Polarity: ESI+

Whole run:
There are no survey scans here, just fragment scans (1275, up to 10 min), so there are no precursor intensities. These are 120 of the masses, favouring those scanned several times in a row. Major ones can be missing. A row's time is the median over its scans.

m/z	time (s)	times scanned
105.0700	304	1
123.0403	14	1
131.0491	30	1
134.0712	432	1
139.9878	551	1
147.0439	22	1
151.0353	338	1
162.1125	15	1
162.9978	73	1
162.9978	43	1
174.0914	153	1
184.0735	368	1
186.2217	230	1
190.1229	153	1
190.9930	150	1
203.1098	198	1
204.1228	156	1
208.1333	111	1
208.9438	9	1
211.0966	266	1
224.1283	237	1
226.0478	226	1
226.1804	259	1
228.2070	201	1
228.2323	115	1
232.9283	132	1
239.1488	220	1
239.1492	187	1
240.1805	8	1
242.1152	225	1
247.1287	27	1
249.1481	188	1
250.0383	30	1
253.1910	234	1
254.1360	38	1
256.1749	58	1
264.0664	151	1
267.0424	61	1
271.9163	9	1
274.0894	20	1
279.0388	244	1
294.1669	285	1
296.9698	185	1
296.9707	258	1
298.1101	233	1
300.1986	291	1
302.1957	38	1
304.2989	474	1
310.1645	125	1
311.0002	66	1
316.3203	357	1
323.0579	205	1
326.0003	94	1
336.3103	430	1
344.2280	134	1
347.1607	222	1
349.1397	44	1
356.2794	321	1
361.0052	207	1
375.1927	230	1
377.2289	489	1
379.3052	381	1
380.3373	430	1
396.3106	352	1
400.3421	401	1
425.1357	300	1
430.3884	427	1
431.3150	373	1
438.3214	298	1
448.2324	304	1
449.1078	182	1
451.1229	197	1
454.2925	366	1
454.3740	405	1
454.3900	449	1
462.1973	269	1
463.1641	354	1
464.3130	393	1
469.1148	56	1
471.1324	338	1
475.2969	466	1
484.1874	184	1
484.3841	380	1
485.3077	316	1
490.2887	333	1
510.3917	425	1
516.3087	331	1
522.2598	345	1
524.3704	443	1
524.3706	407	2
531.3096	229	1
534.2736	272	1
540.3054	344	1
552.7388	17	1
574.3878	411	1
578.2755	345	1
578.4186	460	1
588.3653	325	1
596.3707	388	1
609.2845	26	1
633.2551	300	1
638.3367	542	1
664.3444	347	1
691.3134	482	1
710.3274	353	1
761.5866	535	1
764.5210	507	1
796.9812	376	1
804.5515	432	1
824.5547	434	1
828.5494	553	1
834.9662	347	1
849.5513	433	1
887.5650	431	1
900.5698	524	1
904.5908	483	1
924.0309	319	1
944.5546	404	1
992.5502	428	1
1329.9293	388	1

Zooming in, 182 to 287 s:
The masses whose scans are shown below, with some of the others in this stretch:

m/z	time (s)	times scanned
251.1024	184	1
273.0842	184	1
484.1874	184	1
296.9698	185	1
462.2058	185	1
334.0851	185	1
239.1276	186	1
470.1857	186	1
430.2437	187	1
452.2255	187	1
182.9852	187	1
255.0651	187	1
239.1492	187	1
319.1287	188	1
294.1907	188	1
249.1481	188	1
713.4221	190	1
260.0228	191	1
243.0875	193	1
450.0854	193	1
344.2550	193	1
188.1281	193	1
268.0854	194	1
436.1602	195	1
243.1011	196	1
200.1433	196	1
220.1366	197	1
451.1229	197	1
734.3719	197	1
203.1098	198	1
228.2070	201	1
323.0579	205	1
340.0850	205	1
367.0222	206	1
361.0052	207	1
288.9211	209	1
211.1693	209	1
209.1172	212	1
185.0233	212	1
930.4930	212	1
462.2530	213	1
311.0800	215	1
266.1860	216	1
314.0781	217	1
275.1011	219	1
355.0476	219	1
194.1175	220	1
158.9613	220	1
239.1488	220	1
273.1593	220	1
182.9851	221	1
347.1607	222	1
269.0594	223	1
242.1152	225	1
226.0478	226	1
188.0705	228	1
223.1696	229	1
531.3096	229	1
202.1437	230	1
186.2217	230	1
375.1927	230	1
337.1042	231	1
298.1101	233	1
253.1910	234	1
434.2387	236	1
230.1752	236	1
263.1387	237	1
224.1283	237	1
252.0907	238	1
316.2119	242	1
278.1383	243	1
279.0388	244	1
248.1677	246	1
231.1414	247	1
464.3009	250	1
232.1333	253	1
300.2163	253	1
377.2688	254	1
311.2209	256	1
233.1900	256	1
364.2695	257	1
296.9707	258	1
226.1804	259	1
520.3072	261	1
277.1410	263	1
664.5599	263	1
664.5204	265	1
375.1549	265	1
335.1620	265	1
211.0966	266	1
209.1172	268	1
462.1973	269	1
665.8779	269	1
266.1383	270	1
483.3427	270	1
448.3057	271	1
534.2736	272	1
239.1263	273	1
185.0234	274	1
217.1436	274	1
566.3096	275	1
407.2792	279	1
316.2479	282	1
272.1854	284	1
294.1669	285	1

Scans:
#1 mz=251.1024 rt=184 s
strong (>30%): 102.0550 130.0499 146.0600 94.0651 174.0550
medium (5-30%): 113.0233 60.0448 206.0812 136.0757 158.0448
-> Tentatively methyl 4-(2-aminophenyl)-2-formamido-4-oxobutanoate, COC(=O)C(CC(=O)c1ccccc1N)NC=O or a related isomer (C12H14N2O4, [M+H]+). (p = 0.51). Likely class: Carboxylic acids and derivatives.
Annotated peaks:
- m/z 206.0812 C11H12NO3+ (CH3NO lost)
- m/z 174.0550 C10H8NO2+ (C2H7NO2 lost)
- m/z 158.0448 C6H8NO4+ (C6H7N lost)
- m/z 146.0600 C9H8NO+ (C3H7NO3 lost)
- m/z 136.0757 C8H10NO+ (C4H5NO3 lost)
- m/z 130.0499 C5H8NO3+ (C7H7NO lost)
- m/z 113.0233 C5H5O3+ (C7H10N2O lost)
- m/z 102.0550 C4H8NO2+ (C8H7NO2 lost)
- m/z 94.0651 C6H8N+ (C6H7NO4 lost)
- m/z 60.0448 C2H6NO+ (C10H9NO3 lost)
Possible structures for C12H14N2O4 [M+H]+ (probability):
- methyl 4-(2-aminophenyl)-2-formamido-4-oxobutanoate, COC(=O)C(CC(=O)c1ccccc1N)NC=O: 34%
- none of these: 66%

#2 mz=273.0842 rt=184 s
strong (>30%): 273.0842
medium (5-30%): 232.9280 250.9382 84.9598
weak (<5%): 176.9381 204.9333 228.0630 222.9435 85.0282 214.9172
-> Appears at about the same time as scan 1, and together they fit one molecule, C12H14N2O4, as [M+H]+ there and [M+Na]+ here. The ion is then C12H14N2NaO4+.

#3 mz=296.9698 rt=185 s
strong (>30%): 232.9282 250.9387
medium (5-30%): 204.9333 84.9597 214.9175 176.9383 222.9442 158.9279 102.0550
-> Likely inorganic or metal-containing ion. (p = 0.80)

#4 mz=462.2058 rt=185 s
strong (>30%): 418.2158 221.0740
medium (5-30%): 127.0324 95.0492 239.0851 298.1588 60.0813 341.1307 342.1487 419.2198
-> Neutral losses: CO2 to 418.2158. Candidate ion formulas, none certain: C23H32N3O5S+ 0.68. Top candidate: [M+H]+ of C23H31N3O5S. Under C23H32N3O5S+: fragment formulas: 418.2158 C22H32N3O3S+, 342.1487 C15H24N3O4S+, 341.1307 C19H21N2O2S+, 221.0740 C11H13N2OS+, 127.0324 C5H7N2S+, 95.0492 C6H7O+, 60.0813 C3H10N+. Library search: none.

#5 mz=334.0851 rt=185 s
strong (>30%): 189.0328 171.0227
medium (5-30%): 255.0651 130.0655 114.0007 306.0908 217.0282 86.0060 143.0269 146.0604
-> Tentative composition C15H16N3O4S+. (p = 0.67).
Annotated peaks:
- m/z 306.0908 C14H16N3O3S+ (CO lost)
- m/z 217.0282 C7H9N2O4S+ (C8H7N lost)
- m/z 146.0604 C9H8NO+ (C6H8N2O3S lost)
- m/z 143.0269 C5H7N2OS+ (C10H9NO3 lost)
- m/z 130.0655 C9H8N+
- m/z 114.0007 C4H4NOS+
- m/z 86.0060 C3H4NS+

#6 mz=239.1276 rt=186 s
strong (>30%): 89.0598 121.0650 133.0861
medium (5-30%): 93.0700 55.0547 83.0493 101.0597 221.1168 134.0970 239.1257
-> Ion C13H19O4+, likely [M+H]+ of C13H18O4; structure open. (p = 0.79).
Annotated peaks:
- m/z 239.1257 C13H19O4+ (precursor)
- m/z 221.1168 C13H17O3+ (H2O lost)
- m/z 133.0861 C6H13O3+ (C7H6O lost)
- m/z 121.0650 C8H9O+ (C5H10O3 lost)
- m/z 101.0597 C5H9O2+ (C8H10O2 lost)
- m/z 93.0700 C7H9+ (C6H10O4 lost)
- m/z 89.0598 C4H9O2+ (C9H10O2 lost)
- m/z 83.0493 C5H7O+ (C8H12O3 lost)
- m/z 55.0547 C4H7+ (C9H12O4 lost)

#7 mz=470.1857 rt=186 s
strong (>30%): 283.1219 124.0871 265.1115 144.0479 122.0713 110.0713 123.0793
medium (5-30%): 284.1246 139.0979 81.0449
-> By mass alone: 139.0979 C6H11N4+, 122.0713 C6H8N3+, 110.0713 C5H8N3+, 81.0449 C4H5N2+. Commonly read as 110.0713 (histidine immonium), though other structures fit. Candidate ion formulas, none certain: C23H28N5O4S+ 0.23. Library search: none.

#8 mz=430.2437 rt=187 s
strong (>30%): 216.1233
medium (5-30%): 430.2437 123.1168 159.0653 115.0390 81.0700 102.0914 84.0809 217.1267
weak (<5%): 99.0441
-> Likely COC(=O)CCC(=O)OCCN1C(C)(C)CC(OC(=O)CCC(=O)OC)CC1(C)C (C21H35NO8, [M+H]+). (p = 0.78). Likely class: Carboxylic acids and derivatives.
Annotated peaks:
- m/z 430.2437 C21H36NO8+ (precursor)
- m/z 216.1233 C10H18NO4+
- m/z 159.0653 C7H11O4+
- m/z 123.1168 C9H15+
- m/z 115.0390 C5H7O3+
- m/z 102.0914 C5H12NO+
- m/z 99.0441 C5H7O2+
- m/z 84.0809 C5H10N+ tetrahydropyridinium (piperidine type)
- m/z 81.0700 C6H9+
Possible structures for C21H35NO8 [M+H]+ (probability):
- COC(=O)CCC(=O)OCCN1C(C)(C)CC(OC(=O)CCC(=O)OC)CC1(C)C: 78%
- none of these: 22%

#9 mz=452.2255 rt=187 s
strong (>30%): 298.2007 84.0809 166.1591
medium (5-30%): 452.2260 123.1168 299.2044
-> Comes out with scan 8, and the two masses fit one molecule, C21H35NO8, as [M+H]+ there and [M+Na]+ here. [M+Na]+ of C21H35NO8; best candidate, uncertain: COC(=O)CCC(=O)OCCN1C(C)(C)CC(OC(=O)CCC(=O)OC)CC1(C)C. (p = 0.52).
Annotated peaks:
- m/z 452.2260 C21H35NNaO8+ (precursor)
- m/z 298.2007 C16H28NO4+ (C5H7NaO4 lost)
- m/z 166.1591 C11H20N+
- m/z 123.1168 C9H15+
- m/z 84.0809 C5H10N+
Possible structures for C21H35NO8 [M+Na]+ (probability):
- COC(=O)CCC(=O)OCCN1C(C)(C)CC(OC(=O)CCC(=O)OC)CC1(C)C: 52%
- none of these: 48%

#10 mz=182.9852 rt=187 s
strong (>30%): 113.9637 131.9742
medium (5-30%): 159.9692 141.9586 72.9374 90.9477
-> Likely inorganic or metal-containing ion. (p = 0.80)

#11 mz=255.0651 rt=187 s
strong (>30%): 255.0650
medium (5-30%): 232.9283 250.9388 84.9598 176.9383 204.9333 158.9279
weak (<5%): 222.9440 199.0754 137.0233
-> Likely inorganic or metal-containing ion. (p = 0.80)

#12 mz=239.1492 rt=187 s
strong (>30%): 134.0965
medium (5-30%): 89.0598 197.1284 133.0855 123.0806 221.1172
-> Ion formula C10H23O6+; adduct and structure open. Some main peaks are unassigned, so the spectrum may be mixed.

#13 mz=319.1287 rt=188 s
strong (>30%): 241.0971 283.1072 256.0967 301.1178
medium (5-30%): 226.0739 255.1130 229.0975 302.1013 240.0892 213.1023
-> Ion C16H19N2O5+, likely [M+H]+ of C16H18N2O5; structure open. (p = 0.98).
Annotated peaks:
- m/z 302.1013 C16H16NO5+ (NH3 lost)
- m/z 301.1178 C16H17N2O4+ (H2O lost)
- m/z 283.1072 C16H15N2O3+ (2 H2O lost)
- m/z 256.0967 C15H14NO3+ (CH5NO2 lost)
- m/z 255.1130 C15H15N2O2+ (CH2O2 + H2O lost)
- m/z 241.0971 C14H13N2O2+ (C2H6O3 lost)
- m/z 229.0975 C13H13N2O2+ (C3H6O3 lost)
- m/z 226.0739 C13H10N2O2+•
- m/z 213.1023 C13H13N2O+ (C3H6O4 lost)
Possible structures for C16H18N2O5 [M+H]+ (probability):
- C=CC1=C(C)C(=O)NC1(O)C=C1NC(=O)C(CCC(=O)O)=C1C: 19%
- C=CC1=C(C)C(=O)NC1=CC1(O)NC(=O)C(CCC(=O)O)=C1C: 8%
- C=CC1=C(C)C(O)(C=C2NC(=O)C(CCC(=O)O)=C2C)NC1=O: 6%
- none of these: 67%

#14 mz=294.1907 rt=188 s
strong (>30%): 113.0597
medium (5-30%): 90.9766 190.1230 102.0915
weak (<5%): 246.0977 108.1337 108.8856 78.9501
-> Tentative composition C13H28NO6+. A better scan would help confirm this. (p = 0.72).
Annotated peaks:
- m/z 190.1230 C12H16NO+
- m/z 113.0597 C6H9O2+
Possible structures for C13H24O6 [M+NH4]+ (probability):
- C=C(C)C(=O)OCCOCCOCCOCCOC: 11%
- none of these: 89%

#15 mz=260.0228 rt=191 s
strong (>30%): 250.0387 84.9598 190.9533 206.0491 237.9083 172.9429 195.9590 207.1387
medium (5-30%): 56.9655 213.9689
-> Likely inorganic or metal-containing ion. (p = 0.65)

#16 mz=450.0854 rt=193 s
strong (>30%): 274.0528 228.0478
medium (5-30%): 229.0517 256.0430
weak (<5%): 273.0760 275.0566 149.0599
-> Neutral losses: C6H8O6 to 274.0528. Candidate ion formulas, none certain: C20H20NO9S+ 0.86. Under C20H20NO9S+: assigned ions: 274.0528 C14H12NO3S+, 273.0760 C15H13O5+, 256.0430 C14H10NO2S+, 228.0478 C13H10NOS+, 149.0599 C9H9O2+. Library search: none.

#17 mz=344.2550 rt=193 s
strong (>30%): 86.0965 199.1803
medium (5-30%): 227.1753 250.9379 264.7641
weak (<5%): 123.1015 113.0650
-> Ion C17H34N3O4+, likely [M+H]+ of C17H33N3O4; structure open. (p = 0.98).
Annotated peaks:
- m/z 227.1753 C12H23N2O2+ (C5H11NO2 lost)
- m/z 199.1803 C11H23N2O+ (C6H11NO3 lost)
- m/z 86.0965 C5H12N+
Possible structures for C17H33N3O4 [M+H]+ (probability):
- Ile-Ile-Val, CCC(C)C(N)C(=O)NC(C(=O)NC(C(=O)O)C(C)C)C(C)CC: 18%
- Leu-Ile-Val, CCC(C)C(NC(=O)C(N)CC(C)C)C(=O)NC(C(=O)O)C(C)C: 7%
- Ile-Leu-Val, CCC(C)C(N)C(=O)NC(CC(C)C)C(=O)NC(C(=O)O)C(C)C: 7%
- Leu-Leu-Val, CC(C)CC(N)C(=O)NC(CC(C)C)C(=O)NC(C(=O)O)C(C)C: 5%
- none of these: 63%

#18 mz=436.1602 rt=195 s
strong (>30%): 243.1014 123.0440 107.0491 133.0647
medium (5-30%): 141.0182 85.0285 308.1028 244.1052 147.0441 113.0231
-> Ion C21H26NO9+, likely [M+NH4]+ of C21H22O9; structure open. (p = 1.00). Likely class: Isoflavonoids.
Annotated peaks:
- m/z 243.1014 C15H15O3+ (C6H11NO6 lost)
- m/z 147.0441 C9H7O2+
- m/z 141.0182 C6H5O4+
- m/z 133.0647 C9H9O+
- m/z 123.0440 C7H7O2+
- m/z 113.0231 C5H5O3+
- m/z 107.0491 C7H7O+
- m/z 85.0285 C4H5O2+
Possible structures for C21H22O9 [M+NH4]+ (probability):
- Equol 7-O-glucuronide, O=C(O)C1OC(Oc2ccc3c(c2)OCC(c2ccc(O)cc2)C3)C(O)C(O)C1O: 27%
- Equol 4'-O-glucuronide, O=C(O)C1OC(Oc2ccc(C3COc4cc(O)ccc4C3)cc2)C(O)C(O)C1O: 9%
- none of these: 64%

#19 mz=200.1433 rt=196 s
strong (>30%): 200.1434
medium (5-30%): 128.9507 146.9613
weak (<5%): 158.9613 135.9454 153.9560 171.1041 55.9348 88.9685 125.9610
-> Likely inorganic or metal-containing ion. (p = 0.80)

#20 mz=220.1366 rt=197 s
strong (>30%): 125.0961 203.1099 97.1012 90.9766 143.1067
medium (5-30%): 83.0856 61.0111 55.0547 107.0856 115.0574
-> Ion formula C10H22NO2S+; adduct and structure open. (p = 0.96). Likely class: Lactones.
Annotated peaks:
- m/z 203.1099 C10H19O2S+ (NH3 lost)
- m/z 143.1067 C8H15O2+ (C2H7NS lost)
- m/z 125.0961 C8H13O+
- m/z 115.0574 C6H11S+ (C4H11NO2 lost)
- m/z 107.0856 C8H11+
- m/z 97.1012 C7H13+ (C3H9NO2S lost)
- m/z 83.0856 C6H11+ (C4H11NO2S lost)
- m/z 61.0111 C2H5S+ (C8H17NO2 lost)
- m/z 55.0547 C4H7+ (C6H15NO2S lost)

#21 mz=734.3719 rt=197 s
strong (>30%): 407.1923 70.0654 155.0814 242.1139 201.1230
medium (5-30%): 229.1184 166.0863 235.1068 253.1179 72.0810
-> Ion C34H52N7O11+, likely [M+H]+ of C34H51N7O11; structure open. (p = 0.89). Likely class: Carboxylic acids and derivatives.
Annotated peaks:
- m/z 253.1179 C12H17N2O4+
- m/z 229.1184 C10H17N2O4+
- m/z 201.1230 C9H17N2O3+
- m/z 166.0863 C9H12NO2+
- m/z 155.0814 C7H11N2O2+
- m/z 72.0810 C4H10N+
- m/z 70.0654 C4H8N+
Possible structures for C34H51N7O11 [M+H]+ (probability):
- CC(C)CC(NC(=O)C(N)CC(=O)O)C(=O)NC(C(=O)N1CCCC1C(=O)NCC(=O)NC(CO)C(=O)NC(Cc1ccccc1)C(=O)O)C(C)C (in silico): 7%
- CCC(C)C(NC(=O)C(N)CC(=O)O)C(=O)NC(C(=O)N1CCCC1C(=O)NCC(=O)NC(CO)C(=O)NC(Cc1ccccc1)C(=O)O)C(C)C (in silico): 3%
- none of these: 90%

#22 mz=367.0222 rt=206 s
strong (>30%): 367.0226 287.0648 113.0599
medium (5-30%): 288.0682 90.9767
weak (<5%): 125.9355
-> Neutral losses: SO3 to 287.0648. By mass alone: 113.0599 C6H9O2+. Candidate ion formulas, none certain: C17H16ClO3S2+ 0.09. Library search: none.

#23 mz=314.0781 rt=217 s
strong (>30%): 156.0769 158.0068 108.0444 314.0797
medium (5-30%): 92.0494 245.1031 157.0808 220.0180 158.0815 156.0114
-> By mass alone: 158.0815 C7H12NO3+, 156.0769 C6H10N3O2+, 108.0444 C6H6NO+, 92.0494 C6H6N+. Formula: undetermined. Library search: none.

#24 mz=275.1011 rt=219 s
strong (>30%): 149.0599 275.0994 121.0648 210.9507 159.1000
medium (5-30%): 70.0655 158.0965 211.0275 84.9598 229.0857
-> By mass alone: 158.0965 C11H12N+, 121.0648 C8H9O+, 70.0655 C4H8N+. Commonly read as 70.0655 (proline immonium), though other structures fit. Formula: undetermined. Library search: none.

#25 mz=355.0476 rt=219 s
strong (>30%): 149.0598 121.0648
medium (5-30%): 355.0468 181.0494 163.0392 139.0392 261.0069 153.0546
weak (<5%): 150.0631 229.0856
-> By mass alone: 153.0546 C8H9O3+, 139.0392 C7H7O3+, 121.0648 C8H9O+. Candidate ion formulas, none certain: C15H15O8S+ 0.49; C18H12ClN2O4+ 0.38. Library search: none.

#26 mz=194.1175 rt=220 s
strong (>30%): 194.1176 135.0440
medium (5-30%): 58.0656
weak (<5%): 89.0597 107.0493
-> [M]+ of C11H16NO2; best candidate, uncertain: (4-carboxyphenyl)methyl-trimethylazanium, C[N+](C)(C)Cc1ccc(C(=O)O)cc1. (p = 0.58).
Annotated peaks:
- m/z 194.1176 C11H16NO2+ (precursor)
- m/z 135.0440 C8H7O2+ (C3H9N lost)
- m/z 107.0493 C7H7O+ (C4H9NO lost)
- m/z 58.0656 C3H8N+ (C8H8O2 lost)
Possible structures for C11H16NO2 [M]+ (probability):
- (4-carboxyphenyl)methyl-trimethylazanium, C[N+](C)(C)Cc1ccc(C(=O)O)cc1: 58%
- (3-carboxyphenyl)methyl-trimethylazanium, C[N+](C)(C)Cc1cccc(C(=O)O)c1: 6%
- none of these: 36%

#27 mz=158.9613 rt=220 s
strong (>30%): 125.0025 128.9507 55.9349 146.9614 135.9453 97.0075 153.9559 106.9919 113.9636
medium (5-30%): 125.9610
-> Likely salt cluster ion. (p = 0.80)

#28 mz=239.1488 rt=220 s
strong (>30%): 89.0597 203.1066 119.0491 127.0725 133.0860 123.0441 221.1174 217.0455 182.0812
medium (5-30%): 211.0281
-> Tentatively pentaethylene glycol, OCCOCCOCCOCCOCCO or a related isomer (C10H22O6, [M+H]+). (p = 0.52).
Annotated peaks:
- m/z 133.0860 C6H13O3+ (C4H10O3 lost)
- m/z 123.0441 C7H7O2+
- m/z 119.0491 C8H7O+
- m/z 89.0597 C4H9O2+ (C6H14O4 lost)
Possible structures for C10H22O6 [M+H]+ (probability):
- pentaethylene glycol, OCCOCCOCCOCCOCCO: 44%
- none of these: 56%

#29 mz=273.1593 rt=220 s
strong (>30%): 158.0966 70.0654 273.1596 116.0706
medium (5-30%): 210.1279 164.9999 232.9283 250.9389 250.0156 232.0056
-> Tentative composition C16H21N2O2+. (p = 0.64).
Annotated peaks:
- m/z 273.1596 C16H21N2O2+ (precursor)
- m/z 210.1279 C15H16N+ (CH5NO2 lost)
- m/z 158.0966 C11H12N+ (C5H9NO2 lost)
- m/z 116.0706 C5H10NO2+ (C11H11N lost)
- m/z 70.0654 C4H8N+

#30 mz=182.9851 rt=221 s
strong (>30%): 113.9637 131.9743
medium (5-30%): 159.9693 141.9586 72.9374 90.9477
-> Likely inorganic or metal-containing ion. (p = 0.80)

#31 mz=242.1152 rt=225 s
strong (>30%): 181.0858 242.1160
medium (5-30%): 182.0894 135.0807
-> Tentative composition C13H17NNaO2+. Another ion of the same compound would help confirm this. (p = 0.71).
Annotated peaks:
- m/z 242.1160 C13H17NNaO2+ (precursor)
- m/z 181.0858 C11H12NNa+•
- m/z 135.0807 C9H11O+ (C4H6NNaO lost)

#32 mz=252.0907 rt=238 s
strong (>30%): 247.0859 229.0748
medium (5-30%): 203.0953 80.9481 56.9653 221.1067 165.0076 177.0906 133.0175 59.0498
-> By mass alone: 59.0498 C3H7O+. Formula: undetermined. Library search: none.

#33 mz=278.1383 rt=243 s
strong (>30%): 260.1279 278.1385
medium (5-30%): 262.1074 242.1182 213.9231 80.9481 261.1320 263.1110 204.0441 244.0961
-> Tentative composition C15H20NO4+. (p = 0.62).
Annotated peaks:
- m/z 278.1385 C15H20NO4+ (precursor)
- m/z 262.1074 C14H16NO4+ (CH4 lost)
- m/z 260.1279 C15H18NO3+ (H2O lost)
- m/z 244.0961 C14H14NO3+
- m/z 242.1182 C15H16NO2+ (2 H2O lost)

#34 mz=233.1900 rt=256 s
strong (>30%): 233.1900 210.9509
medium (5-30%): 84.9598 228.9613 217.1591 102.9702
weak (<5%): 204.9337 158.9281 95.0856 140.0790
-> Tentative composition C16H25O+. Another ion of the same compound would help confirm this.

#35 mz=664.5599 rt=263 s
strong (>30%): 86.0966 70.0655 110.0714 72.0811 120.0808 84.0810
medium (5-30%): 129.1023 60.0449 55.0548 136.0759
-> By mass alone: 136.0759 C8H10NO+, 129.1023 C6H13N2O+, 120.0808 C8H10N+, 110.0714 C5H8N3+, 86.0966 C5H12N+, 84.0810 C5H10N+, 72.0811 C4H10N+, 70.0655 C4H8N+, 60.0449 C2H6NO+, 55.0548 C4H7+. Commonly read as 120.0808 (phenylalanine immonium), 110.0714 (histidine immonium), 86.0966 (leucine or isoleucine immonium), though other structures fit. Formula: undetermined. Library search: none.

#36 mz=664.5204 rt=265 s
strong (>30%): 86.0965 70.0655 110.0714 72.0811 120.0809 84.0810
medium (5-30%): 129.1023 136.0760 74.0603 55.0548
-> By mass alone: 136.0760 C8H10NO+, 129.1023 C6H13N2O+, 120.0809 C8H10N+, 110.0714 C5H8N3+, 86.0965 C5H12N+, 84.0810 C5H10N+, 74.0603 C3H8NO+, 72.0811 C4H10N+, 70.0655 C4H8N+, 55.0548 C4H7+. Commonly read as 120.0809 (phenylalanine immonium), 110.0714 (histidine immonium), 86.0965 (leucine or isoleucine immonium), though other structures fit. Formula: undetermined. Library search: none.

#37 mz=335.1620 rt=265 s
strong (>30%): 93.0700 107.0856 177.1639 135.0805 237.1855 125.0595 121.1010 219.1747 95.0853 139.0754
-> Neutral losses: H3PO4 to 237.1855. By mass alone: 135.0805 C9H11O+, 121.1010 C9H13+, 107.0856 C8H11+, 95.0853 C7H11+, 93.0700 C7H9+. Candidate ion formulas, none certain: C15H28O6P+ 0.35. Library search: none.

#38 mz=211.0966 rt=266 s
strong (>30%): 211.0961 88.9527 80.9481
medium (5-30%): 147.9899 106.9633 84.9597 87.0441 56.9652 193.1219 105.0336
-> By mass alone: 87.0441 C4H7O2+. Formula: undetermined. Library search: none.

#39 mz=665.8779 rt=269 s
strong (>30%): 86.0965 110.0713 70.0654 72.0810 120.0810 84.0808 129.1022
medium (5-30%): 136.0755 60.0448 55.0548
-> By mass alone: 129.1022 C6H13N2O+, 120.0810 C8H10N+, 110.0713 C5H8N3+, 86.0965 C5H12N+, 84.0808 C5H10N+, 72.0810 C4H10N+, 70.0654 C4H8N+, 60.0448 C2H6NO+, 55.0548 C4H7+. Commonly read as 120.0810 (phenylalanine immonium), 110.0713 (histidine immonium), 86.0965 (leucine or isoleucine immonium), though other structures fit. Formula: undetermined. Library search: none.

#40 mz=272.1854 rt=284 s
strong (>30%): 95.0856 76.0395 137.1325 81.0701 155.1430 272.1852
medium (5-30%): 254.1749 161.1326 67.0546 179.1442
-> Tentatively the lipid FA 12:1;O amide of glycine (C14H25NO4, [M+H]+). (p = 0.64).
Annotated peaks:
- m/z 272.1852 C14H26NO4+ (precursor)
- m/z 254.1749 C14H24NO3+ (H2O lost)
- m/z 161.1326 C12H17+
- m/z 155.1430 C10H19O+ (C4H7NO3 lost)
- m/z 137.1325 C10H17+ (C4H9NO4 lost)
- m/z 95.0856 C7H11+ (C7H15NO4 lost)
- m/z 81.0701 C6H9+ (C8H17NO4 lost)
- m/z 76.0395 C2H6NO2+ (C12H20O2 lost)
- m/z 67.0546 C5H7+

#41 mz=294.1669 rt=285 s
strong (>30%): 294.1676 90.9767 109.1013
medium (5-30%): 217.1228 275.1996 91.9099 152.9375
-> Elutes with scan 40, and the two masses fit one molecule, C14H25NO4, as [M+H]+ there and [M+Na]+ here. The ion is then C14H25NNaO4+.

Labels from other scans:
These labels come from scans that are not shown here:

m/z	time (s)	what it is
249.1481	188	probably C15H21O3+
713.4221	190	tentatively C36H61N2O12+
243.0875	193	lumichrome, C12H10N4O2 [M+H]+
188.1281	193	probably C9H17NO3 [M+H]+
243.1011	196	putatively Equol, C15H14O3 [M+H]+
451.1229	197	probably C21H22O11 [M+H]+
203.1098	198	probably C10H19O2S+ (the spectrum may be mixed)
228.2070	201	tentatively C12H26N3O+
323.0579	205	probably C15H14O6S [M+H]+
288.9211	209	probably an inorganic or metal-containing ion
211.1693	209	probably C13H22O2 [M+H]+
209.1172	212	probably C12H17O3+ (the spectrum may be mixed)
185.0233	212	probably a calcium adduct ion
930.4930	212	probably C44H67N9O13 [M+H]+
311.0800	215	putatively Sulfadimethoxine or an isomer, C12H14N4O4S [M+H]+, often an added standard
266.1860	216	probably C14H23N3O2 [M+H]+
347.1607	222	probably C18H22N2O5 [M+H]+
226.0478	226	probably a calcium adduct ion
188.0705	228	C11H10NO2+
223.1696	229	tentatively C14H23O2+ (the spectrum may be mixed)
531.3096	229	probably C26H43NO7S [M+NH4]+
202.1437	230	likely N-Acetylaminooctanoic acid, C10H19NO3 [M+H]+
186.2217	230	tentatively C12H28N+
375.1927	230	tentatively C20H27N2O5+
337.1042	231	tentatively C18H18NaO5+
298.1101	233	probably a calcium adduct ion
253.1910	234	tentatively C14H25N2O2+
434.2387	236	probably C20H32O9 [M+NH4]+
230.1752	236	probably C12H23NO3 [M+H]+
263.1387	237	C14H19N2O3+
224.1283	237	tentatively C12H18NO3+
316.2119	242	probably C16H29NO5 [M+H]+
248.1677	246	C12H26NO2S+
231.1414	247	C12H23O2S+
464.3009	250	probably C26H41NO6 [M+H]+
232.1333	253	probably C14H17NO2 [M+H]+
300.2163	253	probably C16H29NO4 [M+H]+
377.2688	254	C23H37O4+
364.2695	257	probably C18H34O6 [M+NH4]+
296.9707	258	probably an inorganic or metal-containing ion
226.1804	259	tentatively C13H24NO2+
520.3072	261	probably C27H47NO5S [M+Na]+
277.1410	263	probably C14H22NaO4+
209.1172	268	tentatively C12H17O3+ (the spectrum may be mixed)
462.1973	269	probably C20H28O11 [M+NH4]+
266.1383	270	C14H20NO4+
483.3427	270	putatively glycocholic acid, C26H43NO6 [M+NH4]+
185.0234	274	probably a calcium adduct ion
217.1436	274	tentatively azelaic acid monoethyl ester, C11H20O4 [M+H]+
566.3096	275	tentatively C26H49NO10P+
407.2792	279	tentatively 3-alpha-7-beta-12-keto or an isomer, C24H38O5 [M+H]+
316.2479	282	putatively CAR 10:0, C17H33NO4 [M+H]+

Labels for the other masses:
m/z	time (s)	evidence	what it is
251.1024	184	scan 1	tentatively methyl 4-(2-aminophenyl)-2-formamido-4-oxobutanoate or an isomer, C12H14N2O4 [M+H]+
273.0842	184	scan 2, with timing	probably [M+Na]+ of the molecule that gives 251.1024 (C12H14N2O4)
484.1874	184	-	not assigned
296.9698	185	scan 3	probably an inorganic or metal-containing ion
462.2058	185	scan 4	not assigned
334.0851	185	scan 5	tentatively C15H16N3O4S+
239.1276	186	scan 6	probably C13H18O4 [M+H]+
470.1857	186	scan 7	not assigned
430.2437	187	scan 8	likely COC(=O)CCC(=O)OCCN1C(C)(C)CC(OC(=O)CCC(=O)OC)CC1(C)C, C21H35NO8 [M+H]+, usually a lab contaminant
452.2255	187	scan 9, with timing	probably [M+Na]+ of the molecule that gives 430.2437 (C21H35NO8), usually a lab contaminant
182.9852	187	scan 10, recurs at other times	probably an inorganic or metal-containing ion (perhaps background, or a peak's tail)
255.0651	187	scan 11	probably an inorganic or metal-containing ion
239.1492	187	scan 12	probably C10H23O6+ (the spectrum may be mixed)
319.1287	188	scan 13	probably C16H18N2O5 [M+H]+
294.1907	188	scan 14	tentatively C13H28NO6+
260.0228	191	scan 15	probably an inorganic or metal-containing ion
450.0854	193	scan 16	not assigned
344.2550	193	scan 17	probably C17H33N3O4 [M+H]+
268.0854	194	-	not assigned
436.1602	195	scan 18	probably C21H22O9 [M+NH4]+
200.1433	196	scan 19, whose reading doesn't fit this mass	not assigned
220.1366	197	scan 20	C10H22NO2S+
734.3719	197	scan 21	probably C34H51N7O11 [M+H]+
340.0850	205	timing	probably [M+NH4]+ of the molecule that gives 323.0579 (C15H14O6S)
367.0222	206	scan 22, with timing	probably [M+2Na-H]+ of the molecule that gives 323.0579 (C15H14O6S)
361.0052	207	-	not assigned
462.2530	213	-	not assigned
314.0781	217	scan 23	not assigned
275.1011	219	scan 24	not assigned
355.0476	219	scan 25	not assigned
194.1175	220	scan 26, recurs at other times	tentatively (4-carboxyphenyl)methyl-trimethylazanium, C11H16NO2 [M]+, usually a lab contaminant (perhaps background, or a peak's tail)
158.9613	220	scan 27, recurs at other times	probably a salt cluster ion (perhaps background, or a peak's tail)
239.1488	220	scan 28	tentatively pentaethylene glycol or an isomer, C10H22O6 [M+H]+, usually a lab contaminant
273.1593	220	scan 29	tentatively C16H21N2O2+
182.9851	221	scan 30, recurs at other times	probably an inorganic or metal-containing ion (perhaps background, or a peak's tail)
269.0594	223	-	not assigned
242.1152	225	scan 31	tentatively C13H17NNaO2+
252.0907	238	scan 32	not assigned
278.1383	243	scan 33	tentatively C15H20NO4+
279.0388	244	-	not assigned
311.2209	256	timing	probably [M+H-2H2O]+ of the molecule that gives 364.2695 (C18H34O6)
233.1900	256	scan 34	tentatively C16H25O+
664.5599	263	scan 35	not assigned
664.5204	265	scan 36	not assigned
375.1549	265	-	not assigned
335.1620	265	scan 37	not assigned
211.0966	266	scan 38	not assigned
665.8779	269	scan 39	not assigned
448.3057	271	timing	probably [M+H-H2O]+ of the molecule that gives 483.3427 (putatively glycocholic acid)
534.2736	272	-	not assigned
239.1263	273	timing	probably [M+Na]+ of the molecule that gives 217.1436 (tentatively azelaic acid monoethyl ester)
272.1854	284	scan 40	tentatively FA 12:1;O amide of glycine, C14H25NO4 [M+H]+
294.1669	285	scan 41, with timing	probably [M+Na]+ of the molecule that gives 272.1854 (tentatively FA 12:1;O amide of glycine)

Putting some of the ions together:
- At 184 s, 2 masses probably come from one molecule, tentatively methyl 4-(2-aminophenyl)-2-formamido-4-oxobutanoate or an isomer (C12H14N2O4): 251.1024 [M+H]+ and 273.0842 [M+Na]+.
- At 187 s, 2 masses probably come from one molecule, likely COC(=O)CCC(=O)OCCN1C(C)(C)CC(OC(=O)CCC(=O)OC)CC1(C)C (C21H35NO8), usually a lab contaminant: 430.2437 [M+H]+ and 452.2255 [M+Na]+.
- At 205 s, 3 masses probably come from one molecule, C15H14O6S: 323.0579 [M+H]+, 340.0850 [M+NH4]+ and 367.0222 [M+2Na-H]+.
- At 257 s, 2 masses probably come from one molecule, C18H34O6: 364.2695 [M+NH4]+ and 311.2209 [M+H-2H2O]+.
- At 270 s, 2 masses probably come from one molecule, putatively glycocholic acid (C26H43NO6): 483.3427 [M+NH4]+ and 448.3057 [M+H-H2O]+.
- At 274 s, 2 masses probably come from one molecule, tentatively azelaic acid monoethyl ester (C11H20O4): 217.1436 [M+H]+ and 239.1263 [M+Na]+.
- At 284 s, 2 masses probably come from one molecule, tentatively FA 12:1;O amide of glycine (C14H25NO4): 272.1854 [M+H]+ and 294.1669 [M+Na]+.